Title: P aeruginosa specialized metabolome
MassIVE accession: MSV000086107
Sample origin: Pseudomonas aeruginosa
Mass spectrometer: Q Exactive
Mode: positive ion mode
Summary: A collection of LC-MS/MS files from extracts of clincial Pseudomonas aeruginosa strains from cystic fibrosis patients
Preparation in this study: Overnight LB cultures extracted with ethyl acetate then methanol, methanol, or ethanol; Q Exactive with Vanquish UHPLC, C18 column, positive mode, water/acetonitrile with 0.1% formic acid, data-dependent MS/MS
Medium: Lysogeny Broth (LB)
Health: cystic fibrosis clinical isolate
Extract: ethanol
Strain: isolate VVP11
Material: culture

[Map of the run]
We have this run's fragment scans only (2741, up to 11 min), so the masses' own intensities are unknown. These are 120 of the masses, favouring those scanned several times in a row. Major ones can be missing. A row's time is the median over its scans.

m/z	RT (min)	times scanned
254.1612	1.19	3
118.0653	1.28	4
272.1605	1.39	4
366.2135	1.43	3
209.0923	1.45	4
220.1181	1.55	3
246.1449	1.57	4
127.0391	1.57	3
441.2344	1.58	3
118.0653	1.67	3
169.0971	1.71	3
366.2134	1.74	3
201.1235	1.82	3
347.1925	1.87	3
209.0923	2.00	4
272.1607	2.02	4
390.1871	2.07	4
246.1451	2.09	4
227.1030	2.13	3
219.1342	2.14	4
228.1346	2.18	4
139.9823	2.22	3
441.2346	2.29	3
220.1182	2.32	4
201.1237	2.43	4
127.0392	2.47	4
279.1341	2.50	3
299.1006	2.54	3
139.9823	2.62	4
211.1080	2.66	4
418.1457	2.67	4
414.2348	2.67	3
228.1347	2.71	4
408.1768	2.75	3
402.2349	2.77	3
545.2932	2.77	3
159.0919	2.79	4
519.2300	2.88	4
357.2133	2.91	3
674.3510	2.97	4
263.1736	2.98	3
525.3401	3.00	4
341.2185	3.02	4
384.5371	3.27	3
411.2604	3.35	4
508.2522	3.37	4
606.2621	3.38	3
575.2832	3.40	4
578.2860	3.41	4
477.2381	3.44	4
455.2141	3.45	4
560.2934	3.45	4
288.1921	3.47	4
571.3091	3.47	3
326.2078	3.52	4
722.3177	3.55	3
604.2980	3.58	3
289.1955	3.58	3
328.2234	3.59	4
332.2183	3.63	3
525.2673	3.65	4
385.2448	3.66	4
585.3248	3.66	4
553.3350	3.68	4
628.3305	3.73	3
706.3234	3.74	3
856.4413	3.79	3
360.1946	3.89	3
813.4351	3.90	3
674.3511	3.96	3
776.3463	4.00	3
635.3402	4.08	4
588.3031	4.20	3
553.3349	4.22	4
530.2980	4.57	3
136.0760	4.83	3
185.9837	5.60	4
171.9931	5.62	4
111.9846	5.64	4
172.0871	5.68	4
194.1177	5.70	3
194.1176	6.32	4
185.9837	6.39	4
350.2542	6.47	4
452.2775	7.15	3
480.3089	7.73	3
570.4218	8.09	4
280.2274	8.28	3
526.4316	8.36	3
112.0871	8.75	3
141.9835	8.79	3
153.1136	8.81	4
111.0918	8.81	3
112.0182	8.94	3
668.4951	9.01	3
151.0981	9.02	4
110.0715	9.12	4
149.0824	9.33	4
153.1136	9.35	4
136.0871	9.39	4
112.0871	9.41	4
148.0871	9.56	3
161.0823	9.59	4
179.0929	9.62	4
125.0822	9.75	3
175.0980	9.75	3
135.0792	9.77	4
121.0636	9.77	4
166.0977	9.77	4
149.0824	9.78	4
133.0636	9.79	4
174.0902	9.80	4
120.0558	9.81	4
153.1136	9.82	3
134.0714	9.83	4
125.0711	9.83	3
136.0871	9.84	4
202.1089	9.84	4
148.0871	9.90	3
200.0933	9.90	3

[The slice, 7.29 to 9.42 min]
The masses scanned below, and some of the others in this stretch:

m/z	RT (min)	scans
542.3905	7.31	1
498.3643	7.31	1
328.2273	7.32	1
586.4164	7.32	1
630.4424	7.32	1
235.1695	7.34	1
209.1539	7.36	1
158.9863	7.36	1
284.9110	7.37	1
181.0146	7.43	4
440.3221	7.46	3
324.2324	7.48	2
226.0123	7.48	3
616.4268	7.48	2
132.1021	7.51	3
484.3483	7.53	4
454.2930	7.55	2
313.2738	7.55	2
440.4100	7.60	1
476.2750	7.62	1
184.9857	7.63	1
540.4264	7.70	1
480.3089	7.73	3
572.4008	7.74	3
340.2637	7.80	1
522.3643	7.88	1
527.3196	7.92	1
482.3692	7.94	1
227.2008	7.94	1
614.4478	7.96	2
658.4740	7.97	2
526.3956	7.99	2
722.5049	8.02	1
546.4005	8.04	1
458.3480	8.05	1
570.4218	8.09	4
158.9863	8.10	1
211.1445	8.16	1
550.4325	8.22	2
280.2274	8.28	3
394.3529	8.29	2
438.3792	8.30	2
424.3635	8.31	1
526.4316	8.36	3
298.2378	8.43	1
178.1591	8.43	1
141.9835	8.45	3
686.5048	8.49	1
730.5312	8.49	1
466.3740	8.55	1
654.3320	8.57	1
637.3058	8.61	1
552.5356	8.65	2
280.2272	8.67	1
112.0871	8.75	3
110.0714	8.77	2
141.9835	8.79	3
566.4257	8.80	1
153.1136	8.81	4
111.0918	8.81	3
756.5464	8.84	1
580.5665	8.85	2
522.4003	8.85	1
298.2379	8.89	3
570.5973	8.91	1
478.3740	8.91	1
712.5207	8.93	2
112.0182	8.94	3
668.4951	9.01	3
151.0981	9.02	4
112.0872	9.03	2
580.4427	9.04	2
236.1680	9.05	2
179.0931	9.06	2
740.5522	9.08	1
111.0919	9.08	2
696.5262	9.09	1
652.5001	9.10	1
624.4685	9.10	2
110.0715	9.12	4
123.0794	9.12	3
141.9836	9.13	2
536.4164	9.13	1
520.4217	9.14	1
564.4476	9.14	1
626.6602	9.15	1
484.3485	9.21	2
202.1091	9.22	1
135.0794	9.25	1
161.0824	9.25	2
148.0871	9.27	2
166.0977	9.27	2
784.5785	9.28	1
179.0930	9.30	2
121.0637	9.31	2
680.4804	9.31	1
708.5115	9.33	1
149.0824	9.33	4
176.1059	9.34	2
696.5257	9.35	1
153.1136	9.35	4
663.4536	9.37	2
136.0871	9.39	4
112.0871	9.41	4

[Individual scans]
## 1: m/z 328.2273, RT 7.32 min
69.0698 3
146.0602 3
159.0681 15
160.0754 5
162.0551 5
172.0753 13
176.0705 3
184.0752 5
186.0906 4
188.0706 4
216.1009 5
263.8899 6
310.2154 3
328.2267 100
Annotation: Neutral losses: H2O to 310.2154. Fragments with one fitting formula: 172.0753 C11H10NO+, 69.0698 C5H9+.

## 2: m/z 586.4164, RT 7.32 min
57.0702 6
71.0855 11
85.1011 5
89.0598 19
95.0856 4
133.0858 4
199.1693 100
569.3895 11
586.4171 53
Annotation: [M+NH4]+ of C28H56O11; best candidate, uncertain: CCCCCCCCCC(=O)OCCOCCOCCOCCOCCOCCOCCOCCOCCO. (p = 0.70). Likely class: Fatty Acyls.
Chance of each structure for C28H56O11 [M+NH4]+: CCCCCCCCCC(=O)OCCOCCOCCOCCOCCOCCOCCOCCOCCO 0.70 | none of these 0.30
Fragment ions: m/z 57.0702 C4H9+ | m/z 71.0855 C5H11+ | m/z 85.1011 C6H13+ | m/z 89.0598 C4H9O2+ | m/z 95.0856 C7H11+ | m/z 133.0858 C6H13O3+ | m/z 199.1693 C12H23O2+ | m/z 569.3895 C28H57O11+ (loss of NH3) | m/z 586.4171 precursor

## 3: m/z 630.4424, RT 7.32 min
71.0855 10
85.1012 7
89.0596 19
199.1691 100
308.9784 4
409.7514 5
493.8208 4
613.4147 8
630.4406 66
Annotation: Likely CCCCCCCCCC(=O)OCCOCCOCCOCCOCCOCCOCCOCCOCCOCCO (C30H60O12, [M+NH4]+). (p = 0.72). Likely class: Fatty Acyls.
Chance of each structure for C30H60O12 [M+NH4]+: CCCCCCCCCC(=O)OCCOCCOCCOCCOCCOCCOCCOCCOCCOCCO 0.72 | none of these 0.28
Fragment ions: m/z 71.0855 C5H11+ from *CCCCC | m/z 85.1012 C6H13+ from *CCCCCC | m/z 89.0596 C4H9O2+ from *CCOCCO | m/z 199.1691 C12H23O2+ from *CCOC(=O)CCCCCCCCC | m/z 613.4147 C30H61O12+ (loss of NH3) | m/z 630.4406 precursor

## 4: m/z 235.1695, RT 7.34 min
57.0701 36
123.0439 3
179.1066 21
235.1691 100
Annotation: Likely 3,5-Ditert-butyl-4-hydroxybenzaldehyde, CC(C)(C)c1cc(C=O)cc(C(C)(C)C)c1O (C15H22O2, [M+H]+). (p = 0.88).
Chance of each structure for C15H22O2 [M+H]+: 3,5-Ditert-butyl-4-hydroxybenzaldehyde, CC(C)(C)c1cc(C=O)cc(C(C)(C)C)c1O 0.88 | 3,5-Di-tert-butylsalicylaldehyde, CC(C)(C)c1cc(C=O)c(O)c(C(C)(C)C)c1 0.06 | none of these 0.06
Fragment ions: m/z 57.0701 C4H9+ from *C(C)(C)C | m/z 123.0439 C7H7O2+ | m/z 179.1066 C11H15O2+ from *c1cc(C=O)cc(C(C)(C)C)c1O | m/z 235.1691 precursor

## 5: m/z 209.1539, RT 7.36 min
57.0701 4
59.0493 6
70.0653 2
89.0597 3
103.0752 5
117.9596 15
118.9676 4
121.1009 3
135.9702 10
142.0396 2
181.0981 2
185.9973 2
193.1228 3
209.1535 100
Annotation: Fragments with one fitting formula: 121.1009 C9H13+, 103.0752 C5H11O2+, 89.0597 C4H9O2+, 59.0493 C3H7O+, 57.0701 C4H9+. Commonly read as 89.0597 (polyethylene glycol unit), though other structures fit.

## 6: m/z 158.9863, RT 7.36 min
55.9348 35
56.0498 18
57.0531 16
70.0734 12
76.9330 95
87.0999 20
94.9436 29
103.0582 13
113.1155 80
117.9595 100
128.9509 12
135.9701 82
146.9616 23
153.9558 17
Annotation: Reads as inorganic or metal-containing ion. (p = 0.80)

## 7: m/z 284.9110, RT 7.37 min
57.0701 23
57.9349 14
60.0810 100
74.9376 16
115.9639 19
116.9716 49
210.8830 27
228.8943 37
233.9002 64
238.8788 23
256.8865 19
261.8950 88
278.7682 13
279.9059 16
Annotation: Reads as inorganic or metal-containing ion. (p = 0.80)

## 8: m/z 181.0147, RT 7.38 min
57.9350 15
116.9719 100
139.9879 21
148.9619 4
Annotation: Reads as inorganic or metal-containing ion. (p = 0.80)

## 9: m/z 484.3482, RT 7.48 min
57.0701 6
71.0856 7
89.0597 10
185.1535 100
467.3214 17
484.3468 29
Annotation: Likely CCCCCCCCC(=O)OCCOCCOCCOCCOCCOCCOCCO (C23H46O9, [M+NH4]+). (p = 0.72). Likely class: Fatty Acyls.
Chance of each structure for C23H46O9 [M+NH4]+: CCCCCCCCC(=O)OCCOCCOCCOCCOCCOCCOCCO 0.72 | none of these 0.28
Fragment ions: m/z 57.0701 C4H9+ from *CCCC | m/z 71.0856 C5H11+ from *CCCCC | m/z 89.0597 C4H9O2+ from *CCOCCO | m/z 185.1535 C11H21O2+ from *CCOC(=O)CCCCCCCC | m/z 467.3214 C23H47O9+ (loss of NH3) | m/z 484.3468 precursor

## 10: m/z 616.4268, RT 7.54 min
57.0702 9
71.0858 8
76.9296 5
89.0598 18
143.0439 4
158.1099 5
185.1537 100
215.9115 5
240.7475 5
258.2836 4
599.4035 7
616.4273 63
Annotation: [M+NH4]+ of C29H58O12; best candidate, uncertain: CCCCCCCCC(=O)OCCOCCOCCOCCOCCOCCOCCOCCOCCOCCO. (p = 0.67). Likely class: Fatty Acyls.
Chance of each structure for C29H58O12 [M+NH4]+: CCCCCCCCC(=O)OCCOCCOCCOCCOCCOCCOCCOCCOCCOCCO 0.67 | none of these 0.33
Fragment ions: m/z 57.0702 C4H9+ | m/z 71.0858 C5H11+ | m/z 89.0598 C4H9O2+ | m/z 185.1537 C11H21O2+ | m/z 616.4273 precursor

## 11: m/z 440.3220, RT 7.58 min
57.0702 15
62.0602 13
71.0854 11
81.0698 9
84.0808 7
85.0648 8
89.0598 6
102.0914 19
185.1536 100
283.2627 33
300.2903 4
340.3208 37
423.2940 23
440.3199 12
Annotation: The ion is C21H46NO8+. A better scan would help confirm this. (p = 0.97).
Fragment ions: m/z 57.0702 C4H9+ | m/z 71.0854 C5H11+ | m/z 81.0698 C6H9+ | m/z 85.0648 C5H9O+ | m/z 89.0598 C4H9O2+ | m/z 185.1536 C11H21O2+ | m/z 283.2627 C18H35O2+ | m/z 300.2903 C18H38NO2+ | m/z 423.2940 C21H43O8+ (loss of NH3) | m/z 440.3199 precursor

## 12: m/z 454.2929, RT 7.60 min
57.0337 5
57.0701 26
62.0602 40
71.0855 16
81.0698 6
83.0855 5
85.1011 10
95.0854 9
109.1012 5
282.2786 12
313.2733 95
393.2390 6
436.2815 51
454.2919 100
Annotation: lysophosphatidylethanolamine; LPE 16:0; C21H44NO7P; [M+H]+.
Fragment ions: m/z 57.0337 C3H5O+ | m/z 57.0701 C4H9+ | m/z 62.0602 C2H8NO+ | m/z 71.0855 C5H11+ | m/z 81.0698 C6H9+ | m/z 83.0855 C6H11+ | m/z 85.1011 C6H13+ | m/z 95.0854 C7H11+ | m/z 109.1012 C8H13+ | m/z 282.2786 C18H36NO+ | m/z 313.2733 C19H37O3+ | m/z 393.2390 C19H38O6P+ (loss of C2H7NO) | m/z 436.2815 C21H43NO6P+ (loss of H2O) | m/z 454.2919 precursor

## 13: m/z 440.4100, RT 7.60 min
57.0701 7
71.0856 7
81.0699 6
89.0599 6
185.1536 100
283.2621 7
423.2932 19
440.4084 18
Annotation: Best ion formula, uncertain: C27H54NO3+. (p = 0.79).
Fragment ions: m/z 57.0701 C4H9+ | m/z 71.0856 C5H11+ | m/z 81.0699 C6H9+ | m/z 185.1536 C11H21O2+ | m/z 440.4084 precursor

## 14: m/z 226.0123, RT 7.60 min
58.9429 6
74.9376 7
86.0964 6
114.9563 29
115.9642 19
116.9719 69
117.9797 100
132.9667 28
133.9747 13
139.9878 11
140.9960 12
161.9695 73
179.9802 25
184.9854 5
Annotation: Reads as inorganic or metal-containing ion. (p = 0.80)

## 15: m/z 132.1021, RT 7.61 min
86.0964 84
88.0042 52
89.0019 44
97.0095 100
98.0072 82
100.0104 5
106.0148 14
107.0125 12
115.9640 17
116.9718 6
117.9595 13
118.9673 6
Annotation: The ion is C6H14NO2+. Much of the strong signal is not assigned to this ion.

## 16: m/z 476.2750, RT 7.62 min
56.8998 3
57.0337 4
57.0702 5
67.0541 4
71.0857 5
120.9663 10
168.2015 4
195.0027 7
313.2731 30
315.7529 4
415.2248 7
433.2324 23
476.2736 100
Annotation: Comes out with scan 12, and the two masses fit one molecule, C21H44NO7P, as [M+H]+ there and [M+Na]+ here. A weak lead: LPE 16:0, C21H44NO7P, [M+Na]+. (p = 0.65).
Fragment ions: m/z 57.0337 C3H5O+ | m/z 57.0702 C4H9+ | m/z 67.0541 C5H7+ | m/z 71.0857 C5H11+ | m/z 195.0027 C3H9NaO6P+ | m/z 313.2731 C19H37O3+ | m/z 433.2324 C19H39NaO7P+ (loss of C2H5N) | m/z 476.2736 precursor

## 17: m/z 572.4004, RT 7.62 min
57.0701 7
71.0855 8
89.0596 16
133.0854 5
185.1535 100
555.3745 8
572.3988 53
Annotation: Likely CCCCCCCCC(=O)OCCOCCOCCOCCOCCOCCOCCOCCOCCO (C27H54O11, [M+NH4]+). (p = 0.71). Likely class: Fatty Acyls.
Chance of each structure for C27H54O11 [M+NH4]+: CCCCCCCCC(=O)OCCOCCOCCOCCOCCOCCOCCOCCOCCO 0.71 | none of these 0.29
Fragment ions: m/z 57.0701 C4H9+ from *CCCC | m/z 71.0855 C5H11+ from *CCCCC | m/z 89.0596 C4H9O2+ from *CCOCCO | m/z 133.0854 C6H13O3+ from *CCOCCOCCO | m/z 185.1535 C11H21O2+ from *CCOC(=O)CCCCCCCC | m/z 555.3745 C27H55O11+ (loss of NH3) | m/z 572.3988 precursor

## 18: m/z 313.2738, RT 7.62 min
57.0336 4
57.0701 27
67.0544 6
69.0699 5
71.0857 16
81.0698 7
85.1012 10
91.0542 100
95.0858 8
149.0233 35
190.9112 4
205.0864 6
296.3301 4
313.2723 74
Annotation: A weak lead: MG 16:0, C19H38O4, [M+H-H2O]+. (p = 0.55).
Fragment ions: m/z 57.0336 C3H5O+ | m/z 57.0701 C4H9+ | m/z 67.0544 C5H7+ | m/z 69.0699 C5H9+ | m/z 71.0857 C5H11+ | m/z 81.0698 C6H9+ | m/z 85.1012 C6H13+ | m/z 91.0542 C7H7+ | m/z 95.0858 C7H11+ | m/z 313.2723 precursor

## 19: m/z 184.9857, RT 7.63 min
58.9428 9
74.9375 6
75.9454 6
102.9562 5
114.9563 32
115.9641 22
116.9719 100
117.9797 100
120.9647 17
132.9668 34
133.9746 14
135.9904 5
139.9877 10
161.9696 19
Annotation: Reads as inorganic or metal-containing ion. (p = 0.80)

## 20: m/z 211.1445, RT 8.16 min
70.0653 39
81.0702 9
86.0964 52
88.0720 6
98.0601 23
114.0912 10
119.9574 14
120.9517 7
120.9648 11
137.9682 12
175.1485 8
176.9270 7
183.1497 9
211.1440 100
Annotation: Ion C11H19N2O2+, likely [M+H]+ of C11H18N2O2; structure open. (p = 0.82). Likely class: Carboxylic acids and derivatives.
Chance of each structure for C11H18N2O2 [M+H]+: Cyclo(proline-leucine), CC(C)CC1NC(=O)C2CCCN2C1=O 0.13 | none of these 0.87
Fragment ions: m/z 70.0653 C4H8N+ | m/z 81.0702 C6H9+ | m/z 86.0964 C5H12N+ | m/z 98.0601 C5H8NO+ | m/z 114.0912 C6H12NO+ (loss of C5H7NO) | m/z 183.1497 C10H19N2O+ (loss of CO) | m/z 211.1440 precursor

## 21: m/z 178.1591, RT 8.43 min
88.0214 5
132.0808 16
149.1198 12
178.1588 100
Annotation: Ion C12H20N+, likely [M+H]+ of C12H19N; structure open.

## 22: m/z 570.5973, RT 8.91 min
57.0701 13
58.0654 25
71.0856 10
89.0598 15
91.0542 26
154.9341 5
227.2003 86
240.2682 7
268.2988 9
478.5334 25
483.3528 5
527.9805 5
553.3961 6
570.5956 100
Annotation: Ion C40H76N+, likely [M]+ of C40H76N; structure open.

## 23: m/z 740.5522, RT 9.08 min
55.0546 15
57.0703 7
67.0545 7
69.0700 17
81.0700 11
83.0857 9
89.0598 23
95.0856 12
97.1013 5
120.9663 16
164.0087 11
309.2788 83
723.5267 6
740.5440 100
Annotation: Fragments with one fitting formula: 97.1013 C7H13+, 95.0856 C7H11+, 89.0598 C4H9O2+, 83.0857 C6H11+, 81.0700 C6H9+, 69.0700 C5H9+, 67.0545 C5H7+, 57.0703 C4H9+, 55.0546 C4H7+. Commonly read as 89.0598 (polyethylene glycol unit), though other structures fit.

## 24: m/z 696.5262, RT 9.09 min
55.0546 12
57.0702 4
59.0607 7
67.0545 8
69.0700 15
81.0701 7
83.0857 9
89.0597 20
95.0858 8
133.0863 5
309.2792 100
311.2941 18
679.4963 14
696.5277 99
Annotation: [M+NH4]+ of C36H70O11; a weak lead is CCCCCCCCC=CCCCCCCCC(=O)OCCOCCOCCOCCOCCOCCOCCOCCOCCO or something close to it. (p = 0.63). Likely class: Fatty Acyls.
Fragment ions: m/z 55.0546 C4H7+ | m/z 57.0702 C4H9+ | m/z 67.0545 C5H7+ | m/z 69.0700 C5H9+ | m/z 81.0701 C6H9+ | m/z 83.0857 C6H11+ | m/z 89.0597 C4H9O2+ | m/z 95.0858 C7H11+ | m/z 133.0863 C6H13O3+ | m/z 309.2792 C20H37O2+ | m/z 311.2941 C20H39O2+ | m/z 696.5277 precursor

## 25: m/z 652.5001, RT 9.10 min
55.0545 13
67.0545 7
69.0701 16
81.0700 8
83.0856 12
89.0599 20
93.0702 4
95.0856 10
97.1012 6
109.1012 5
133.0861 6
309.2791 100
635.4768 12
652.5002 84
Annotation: [M+NH4]+ of C34H66O10; a weak lead is CCCCCCCCC=CCCCCCCCC(=O)OCCOCCOCCOCCOCCOCCOCCOCCO or something close to it. (p = 0.67). Likely class: Fatty Acyls.
Fragment ions: m/z 55.0545 C4H7+ | m/z 67.0545 C5H7+ | m/z 69.0701 C5H9+ | m/z 81.0700 C6H9+ | m/z 83.0856 C6H11+ | m/z 93.0702 C7H9+ | m/z 95.0856 C7H11+ | m/z 97.1012 C7H13+ | m/z 109.1012 C8H13+ | m/z 309.2791 C20H37O2+ | m/z 652.5002 precursor

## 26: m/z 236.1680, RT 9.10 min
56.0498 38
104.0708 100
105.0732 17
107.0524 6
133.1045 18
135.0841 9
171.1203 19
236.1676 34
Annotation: Tentative formulas, best first: C11H26NO2S+ 0.89. Top candidate: [M+H]+ of C11H25NO2S. If C11H26NO2S+: fragments: 171.1203 C10H19S+, 135.0841 C6H15OS+, 133.1045 C7H17S+, 107.0524 C4H11OS+, 104.0708 C4H10NO2+, 56.0498 C3H6N+.

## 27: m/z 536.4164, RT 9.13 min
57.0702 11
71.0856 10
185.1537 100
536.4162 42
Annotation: [M+NH4]+ of C28H54O8; best candidate, uncertain: CCCCCCCCC(=O)OCCOCCOCCOCCOCCOC(=O)CCCCCCCC. (p = 0.57). Likely class: Glycerolipids.
Chance of each structure for C28H54O8 [M+NH4]+: CCCCCCCCC(=O)OCCOCCOCCOCCOCCOC(=O)CCCCCCCC 0.57 | none of these 0.43
Fragment ions: m/z 57.0702 C4H9+ | m/z 71.0856 C5H11+ | m/z 185.1537 C11H21O2+ | m/z 536.4162 precursor

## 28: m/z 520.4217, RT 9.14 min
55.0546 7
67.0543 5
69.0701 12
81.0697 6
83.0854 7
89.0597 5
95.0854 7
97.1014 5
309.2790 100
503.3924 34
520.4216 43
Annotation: Ion C28H58NO7+, likely [M+NH4]+ of C28H54O7; structure open. Much of the strong signal is not assigned to this ion.

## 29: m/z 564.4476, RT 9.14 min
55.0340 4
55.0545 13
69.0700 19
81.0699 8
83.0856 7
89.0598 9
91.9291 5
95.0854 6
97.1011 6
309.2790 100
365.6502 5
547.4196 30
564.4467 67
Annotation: [M+NH4]+ of C30H58O8; probably CCCCCCCCC=CCCCCCCCC(=O)OCCOCCOCCOCCOCCOCCO or a near isomer. (p = 0.72). Likely class: Fatty Acyls.
Fragment ions: m/z 55.0545 C4H7+ | m/z 69.0700 C5H9+ | m/z 81.0699 C6H9+ | m/z 83.0856 C6H11+ | m/z 95.0854 C7H11+ | m/z 97.1011 C7H13+ | m/z 309.2790 C20H37O2+ | m/z 547.4196 C30H59O8+ (loss of NH3) | m/z 564.4467 precursor

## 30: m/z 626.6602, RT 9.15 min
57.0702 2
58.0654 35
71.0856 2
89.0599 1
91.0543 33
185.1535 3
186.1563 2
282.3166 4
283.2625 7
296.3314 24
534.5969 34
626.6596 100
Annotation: [M]+ of C44H84N; a weak lead is benzyl-methyl-dioctadecylazanium, CCCCCCCCCCCCCCCCCC[N+](C)(CCCCCCCCCCCCCCCCCC)Cc1ccccc1 or something close to it. (p = 0.66).
Fragment ions: m/z 57.0702 C4H9+ | m/z 58.0654 C3H8N+ | m/z 71.0856 C5H11+ | m/z 91.0543 C7H7+ | m/z 296.3314 C20H42N+ | m/z 534.5969 C37H76N+ (loss of C7H8) | m/z 626.6596 precursor

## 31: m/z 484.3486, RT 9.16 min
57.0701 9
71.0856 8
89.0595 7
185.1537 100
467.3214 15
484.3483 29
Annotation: Likely CCCCCCCCC(=O)OCCOCCOCCOCCOCCOCCOCCO (C23H46O9, [M+NH4]+). (p = 0.72). Likely class: Fatty Acyls.
Chance of each structure for C23H46O9 [M+NH4]+: CCCCCCCCC(=O)OCCOCCOCCOCCOCCOCCOCCO 0.72 | none of these 0.28
Fragment ions: m/z 57.0701 C4H9+ from *CCCC | m/z 71.0856 C5H11+ from *CCCCC | m/z 89.0595 C4H9O2+ from *CCOCCO | m/z 185.1537 C11H21O2+ from *CCOC(=O)CCCCCCCC | m/z 467.3214 C23H47O9+ (loss of NH3) | m/z 484.3483 precursor

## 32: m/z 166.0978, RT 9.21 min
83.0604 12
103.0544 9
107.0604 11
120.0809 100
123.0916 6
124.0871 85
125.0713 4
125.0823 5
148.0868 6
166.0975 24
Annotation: Ion C8H12N3O+, likely [M+H]+ of C8H11N3O; structure open. (p = 0.85).
Chance of each structure for C8H11N3O [M+H]+: N-(4,6-dimethylpyrimidin-2-yl)acetamide, CC(=O)Nc1nc(C)cc(C)n1 0.10 | none of these 0.90
Fragment ions: m/z 83.0604 C4H7N2+ (loss of C4H5NO) | m/z 107.0604 C6H7N2+ (loss of C2H5NO) | m/z 123.0916 C7H11N2+ (loss of HNCO) | m/z 124.0871 C6H10N3+ (loss of C2H2O) | m/z 125.0713 C6H9N2O+ (loss of C2H3N) | m/z 148.0868 C8H10N3+ (loss of H2O) | m/z 166.0975 precursor

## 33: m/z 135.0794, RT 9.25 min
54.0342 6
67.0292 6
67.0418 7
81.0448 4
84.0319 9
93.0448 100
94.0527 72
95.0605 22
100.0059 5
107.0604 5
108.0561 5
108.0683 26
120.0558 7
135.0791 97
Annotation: Neutral losses: HCN to 108.0683. Fragments with one fitting formula: 120.0558 C6H6N3+, 107.0604 C6H7N2+, 95.0605 C5H7N2+, 93.0448 C5H5N2+, 67.0292 C3H3N2+.

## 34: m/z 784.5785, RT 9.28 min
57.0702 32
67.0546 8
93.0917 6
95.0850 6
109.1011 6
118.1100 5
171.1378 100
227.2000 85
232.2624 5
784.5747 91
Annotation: [M+NH4]+ of C40H78O13; a weak lead is CCCCCCCCCCCC(=O)OCCOCCOCCOCCOCCOCCOCCOCCOCCOCCOC(=O)CCCCCCC or something close to it. A better scan would help confirm this. (p = 0.64).
Fragment ions: m/z 57.0702 C4H9+ | m/z 67.0546 C5H7+ | m/z 95.0850 C7H11+ | m/z 109.1011 C8H13+ | m/z 171.1378 C10H19O2+ | m/z 227.2000 C14H27O2+ | m/z 784.5747 precursor

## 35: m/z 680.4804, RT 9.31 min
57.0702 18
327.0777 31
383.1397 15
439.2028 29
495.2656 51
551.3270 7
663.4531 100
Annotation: Likely Tris(2,4-di-tert-butylphenyl)phosphate, CC(C)(C)c1ccc(OP(=O)(Oc2ccc(C(C)(C)C)cc2C(C)(C)C)Oc2ccc(C(C)(C)C)cc2C(C)(C)C)c(C(C)(C)C)c1 (C42H63O4P, [M+NH4]+). (p = 0.73). Likely class: Organic phosphoric acids and derivatives.
Chance of each structure for C42H63O4P [M+NH4]+: Tris(2,4-di-tert-butylphenyl)phosphate, CC(C)(C)c1ccc(OP(=O)(Oc2ccc(C(C)(C)C)cc2C(C)(C)C)Oc2ccc(C(C)(C)C)cc2C(C)(C)C)c(C(C)(C)C)c1 0.73 | none of these 0.27
Fragment ions: m/z 57.0702 C4H9+ from *C(C)(C)C | m/z 327.0777 C18H16O4P+ | m/z 383.1397 C22H24O4P+ | m/z 439.2028 C26H32O4P+ | m/z 495.2656 C30H40O4P+ | m/z 551.3270 C34H48O4P+ | m/z 663.4531 C42H64O4P+ (loss of NH3)

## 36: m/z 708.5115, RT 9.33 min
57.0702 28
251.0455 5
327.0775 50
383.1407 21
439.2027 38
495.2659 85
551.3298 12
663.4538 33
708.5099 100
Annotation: Neutral losses: C2H7N to 663.4538. Fragments with one fitting formula: 57.0702 C4H9+.

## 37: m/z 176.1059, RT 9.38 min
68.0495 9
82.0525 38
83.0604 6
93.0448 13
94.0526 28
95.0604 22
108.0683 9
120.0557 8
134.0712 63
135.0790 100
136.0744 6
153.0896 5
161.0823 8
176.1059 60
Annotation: Fragments with one fitting formula: 161.0823 C8H9N4+, 134.0712 C7H8N3+, 120.0557 C6H6N3+, 68.0495 C4H6N+.

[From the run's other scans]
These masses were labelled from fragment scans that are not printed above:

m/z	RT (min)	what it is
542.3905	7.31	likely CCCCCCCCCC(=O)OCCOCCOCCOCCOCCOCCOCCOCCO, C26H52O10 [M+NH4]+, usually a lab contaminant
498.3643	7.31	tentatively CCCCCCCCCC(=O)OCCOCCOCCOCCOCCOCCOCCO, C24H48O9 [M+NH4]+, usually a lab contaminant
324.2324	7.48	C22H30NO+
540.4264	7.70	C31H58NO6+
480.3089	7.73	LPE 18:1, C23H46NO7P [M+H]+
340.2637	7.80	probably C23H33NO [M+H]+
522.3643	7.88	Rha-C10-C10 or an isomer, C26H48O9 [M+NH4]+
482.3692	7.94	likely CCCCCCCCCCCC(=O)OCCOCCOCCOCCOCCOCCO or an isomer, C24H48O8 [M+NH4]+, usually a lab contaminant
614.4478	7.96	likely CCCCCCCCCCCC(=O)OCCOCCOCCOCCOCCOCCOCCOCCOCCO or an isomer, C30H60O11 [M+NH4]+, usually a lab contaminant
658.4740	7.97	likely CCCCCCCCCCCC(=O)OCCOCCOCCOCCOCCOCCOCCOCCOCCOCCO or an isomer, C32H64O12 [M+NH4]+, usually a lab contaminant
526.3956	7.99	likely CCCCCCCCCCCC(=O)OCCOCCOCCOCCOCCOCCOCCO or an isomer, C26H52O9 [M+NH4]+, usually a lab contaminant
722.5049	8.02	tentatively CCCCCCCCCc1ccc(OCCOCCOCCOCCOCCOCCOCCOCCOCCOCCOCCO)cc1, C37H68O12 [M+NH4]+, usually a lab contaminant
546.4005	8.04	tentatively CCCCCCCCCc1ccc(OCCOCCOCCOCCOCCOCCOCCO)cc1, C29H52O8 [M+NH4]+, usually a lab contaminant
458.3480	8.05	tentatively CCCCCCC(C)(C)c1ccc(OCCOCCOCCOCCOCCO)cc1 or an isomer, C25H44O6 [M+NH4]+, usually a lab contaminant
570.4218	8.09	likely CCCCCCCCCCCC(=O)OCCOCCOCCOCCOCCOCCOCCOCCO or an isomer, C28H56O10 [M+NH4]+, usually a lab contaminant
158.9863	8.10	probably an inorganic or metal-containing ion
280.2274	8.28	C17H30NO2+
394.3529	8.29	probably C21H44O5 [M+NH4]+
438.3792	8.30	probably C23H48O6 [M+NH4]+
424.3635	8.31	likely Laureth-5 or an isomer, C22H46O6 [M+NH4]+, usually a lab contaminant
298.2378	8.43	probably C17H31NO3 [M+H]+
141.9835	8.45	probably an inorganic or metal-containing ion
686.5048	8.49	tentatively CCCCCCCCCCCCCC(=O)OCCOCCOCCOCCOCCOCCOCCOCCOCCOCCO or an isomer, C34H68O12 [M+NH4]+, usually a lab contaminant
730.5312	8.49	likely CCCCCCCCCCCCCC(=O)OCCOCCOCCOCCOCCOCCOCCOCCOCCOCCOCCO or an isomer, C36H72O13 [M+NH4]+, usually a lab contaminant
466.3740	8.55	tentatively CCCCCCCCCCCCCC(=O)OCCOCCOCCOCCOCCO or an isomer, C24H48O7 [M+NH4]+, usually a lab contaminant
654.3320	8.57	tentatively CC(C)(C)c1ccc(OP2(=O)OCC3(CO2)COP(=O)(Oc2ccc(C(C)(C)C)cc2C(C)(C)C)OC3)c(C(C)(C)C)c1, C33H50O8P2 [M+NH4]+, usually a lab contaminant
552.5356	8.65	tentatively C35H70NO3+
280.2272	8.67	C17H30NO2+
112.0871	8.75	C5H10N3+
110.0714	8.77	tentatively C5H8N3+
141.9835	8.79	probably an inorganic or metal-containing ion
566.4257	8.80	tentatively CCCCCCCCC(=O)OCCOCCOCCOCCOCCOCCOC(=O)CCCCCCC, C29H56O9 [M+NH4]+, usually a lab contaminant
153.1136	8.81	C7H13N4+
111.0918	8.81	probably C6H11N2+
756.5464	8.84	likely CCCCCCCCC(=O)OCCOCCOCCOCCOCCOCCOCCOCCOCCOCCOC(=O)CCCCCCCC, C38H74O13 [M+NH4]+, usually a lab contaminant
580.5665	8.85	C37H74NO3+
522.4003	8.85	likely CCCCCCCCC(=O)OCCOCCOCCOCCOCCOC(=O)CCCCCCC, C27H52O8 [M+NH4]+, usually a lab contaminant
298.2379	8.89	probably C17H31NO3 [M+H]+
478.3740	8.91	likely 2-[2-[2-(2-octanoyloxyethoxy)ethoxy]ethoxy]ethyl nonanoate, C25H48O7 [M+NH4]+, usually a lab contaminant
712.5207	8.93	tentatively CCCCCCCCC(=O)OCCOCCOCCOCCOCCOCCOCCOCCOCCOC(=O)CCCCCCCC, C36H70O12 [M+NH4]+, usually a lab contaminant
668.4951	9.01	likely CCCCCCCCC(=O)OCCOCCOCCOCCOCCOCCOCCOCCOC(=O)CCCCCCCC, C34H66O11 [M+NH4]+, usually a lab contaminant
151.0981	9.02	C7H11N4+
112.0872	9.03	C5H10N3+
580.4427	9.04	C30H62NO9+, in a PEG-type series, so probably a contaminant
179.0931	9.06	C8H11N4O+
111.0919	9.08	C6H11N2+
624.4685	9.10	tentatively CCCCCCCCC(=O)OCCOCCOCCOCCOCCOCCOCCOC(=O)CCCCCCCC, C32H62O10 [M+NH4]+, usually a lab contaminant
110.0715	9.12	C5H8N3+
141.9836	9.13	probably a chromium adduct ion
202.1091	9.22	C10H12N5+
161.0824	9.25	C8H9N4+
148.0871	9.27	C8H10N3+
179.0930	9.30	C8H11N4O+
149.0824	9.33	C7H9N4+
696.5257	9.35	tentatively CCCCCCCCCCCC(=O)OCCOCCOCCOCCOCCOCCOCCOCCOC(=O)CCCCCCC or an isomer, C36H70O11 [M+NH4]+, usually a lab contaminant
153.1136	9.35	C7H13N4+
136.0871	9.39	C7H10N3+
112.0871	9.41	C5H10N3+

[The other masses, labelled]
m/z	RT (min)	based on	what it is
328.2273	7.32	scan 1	no label
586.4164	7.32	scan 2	tentatively CCCCCCCCCC(=O)OCCOCCOCCOCCOCCOCCOCCOCCOCCO, C28H56O11 [M+NH4]+, usually a lab contaminant
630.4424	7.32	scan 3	likely CCCCCCCCCC(=O)OCCOCCOCCOCCOCCOCCOCCOCCOCCOCCO, C30H60O12 [M+NH4]+, usually a lab contaminant
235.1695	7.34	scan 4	likely 3,5-Ditert-butyl-4-hydroxybenzaldehyde, C15H22O2 [M+H]+, usually a lab contaminant
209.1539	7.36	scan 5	no label
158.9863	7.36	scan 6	probably an inorganic or metal-containing ion
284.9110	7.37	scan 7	probably an inorganic or metal-containing ion
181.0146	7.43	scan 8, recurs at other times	probably an inorganic or metal-containing ion (perhaps background, or a peak's tail)
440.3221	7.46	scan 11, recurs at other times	probably C21H46NO8+ (perhaps background, or a peak's tail)
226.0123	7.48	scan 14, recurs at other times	probably an inorganic or metal-containing ion (perhaps background, or a peak's tail)
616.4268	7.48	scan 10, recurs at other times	tentatively CCCCCCCCC(=O)OCCOCCOCCOCCOCCOCCOCCOCCOCCOCCO, C29H58O12 [M+NH4]+, usually a lab contaminant (perhaps background, or a peak's tail)
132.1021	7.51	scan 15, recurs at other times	probably C6H14NO2+ (the spectrum may be mixed) (perhaps background, or a peak's tail)
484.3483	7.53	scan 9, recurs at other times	likely CCCCCCCCC(=O)OCCOCCOCCOCCOCCOCCOCCO, C23H46O9 [M+NH4]+, usually a lab contaminant (perhaps background, or a peak's tail)
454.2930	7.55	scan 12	LPE 16:0, C21H44NO7P [M+H]+
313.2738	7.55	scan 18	tentatively MG 16:0, C19H38O4 [M+H-H2O]+
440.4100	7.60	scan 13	tentatively C27H54NO3+
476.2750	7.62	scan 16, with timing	probably [M+Na]+ of the molecule that gives 454.2930 (LPE 16:0)
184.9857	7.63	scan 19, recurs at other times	probably an inorganic or metal-containing ion (perhaps background, or a peak's tail)
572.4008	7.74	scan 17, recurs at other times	likely CCCCCCCCC(=O)OCCOCCOCCOCCOCCOCCOCCOCCOCCO, C27H54O11 [M+NH4]+, usually a lab contaminant (perhaps background, or a peak's tail)
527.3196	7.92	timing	probably [M+Na]+ of the molecule that gives 522.3643 (Rha-C10-C10 or an isomer)
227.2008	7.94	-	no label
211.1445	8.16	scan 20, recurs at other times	probably C11H18N2O2 [M+H]+ (perhaps background, or a peak's tail)
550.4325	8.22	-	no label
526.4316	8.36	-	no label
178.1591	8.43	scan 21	probably C12H19N [M+H]+
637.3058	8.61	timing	probably [M+H]+ of the molecule that gives 654.3320 (C33H50O8P2), usually a lab contaminant
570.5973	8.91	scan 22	probably C40H76N [M]+
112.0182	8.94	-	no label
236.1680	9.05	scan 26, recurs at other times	no label (perhaps background, or a peak's tail)
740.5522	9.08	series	likely an ethoxylated polymer, in a series with steps of C2H4O
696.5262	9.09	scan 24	tentatively CCCCCCCCC=CCCCCCCCC(=O)OCCOCCOCCOCCOCCOCCOCCOCCOCCO or an isomer, C36H70O11 [M+NH4]+, usually a lab contaminant
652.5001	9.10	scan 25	tentatively CCCCCCCCC=CCCCCCCCC(=O)OCCOCCOCCOCCOCCOCCOCCOCCO or an isomer, C34H66O10 [M+NH4]+, usually a lab contaminant
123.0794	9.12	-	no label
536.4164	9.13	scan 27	tentatively CCCCCCCCC(=O)OCCOCCOCCOCCOCCOC(=O)CCCCCCCC, C28H54O8 [M+NH4]+, usually a lab contaminant
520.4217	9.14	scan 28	probably C28H54O7 [M+NH4]+ (the spectrum may be mixed), in a PEG-type series, so probably a contaminant
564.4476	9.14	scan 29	likely CCCCCCCCC=CCCCCCCCC(=O)OCCOCCOCCOCCOCCOCCO or an isomer, C30H58O8 [M+NH4]+, usually a lab contaminant
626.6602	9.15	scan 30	tentatively benzyl-methyl-dioctadecylazanium or an isomer, C44H84N [M]+, usually a lab contaminant
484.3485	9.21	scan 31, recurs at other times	likely CCCCCCCCC(=O)OCCOCCOCCOCCOCCOCCOCCO, C23H46O9 [M+NH4]+, usually a lab contaminant (perhaps background, or a peak's tail)
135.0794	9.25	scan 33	no label
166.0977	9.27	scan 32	probably C8H11N3O [M+H]+
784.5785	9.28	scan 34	tentatively CCCCCCCCCCCC(=O)OCCOCCOCCOCCOCCOCCOCCOCCOCCOCCOC(=O)CCCCCCC or an isomer, C40H78O13 [M+NH4]+, usually a lab contaminant
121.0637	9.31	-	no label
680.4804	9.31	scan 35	likely Tris(2,4-di-tert-butylphenyl)phosphate, C42H63O4P [M+NH4]+, usually a lab contaminant
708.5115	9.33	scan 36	no label
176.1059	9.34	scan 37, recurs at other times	no label (perhaps background, or a peak's tail)
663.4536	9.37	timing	probably [M+H]+ of the molecule that gives 680.4804 (likely Tris(2,4-di-tert-butylphenyl)phosphate), usually a lab contaminant

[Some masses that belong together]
- At 7.55 min, 2 masses probably come from one molecule, LPE 16:0 (C21H44NO7P): 454.2930 [M+H]+ and 476.2750 [M+Na]+.
- At 7.88 min, 2 masses probably come from one molecule, Rha-C10-C10 or an isomer (C26H48O9): 522.3643 [M+NH4]+ and 527.3196 [M+Na]+.
- At 8.57 min, 2 masses probably come from one molecule, tentatively CC(C)(C)c1ccc(OP2(=O)OCC3(CO2)COP(=O)(Oc2ccc(C(C)(C)C)cc2C(C)(C)C)OC3)c(C(C)(C)C)c1 (C33H50O8P2), usually a lab contaminant: 654.3320 [M+NH4]+ and 637.3058 [M+H]+.
- At 9.31 min, 2 masses probably come from one molecule, likely Tris(2,4-di-tert-butylphenyl)phosphate (C42H63O4P), usually a lab contaminant: 680.4804 [M+NH4]+ and 663.4536 [M+H]+.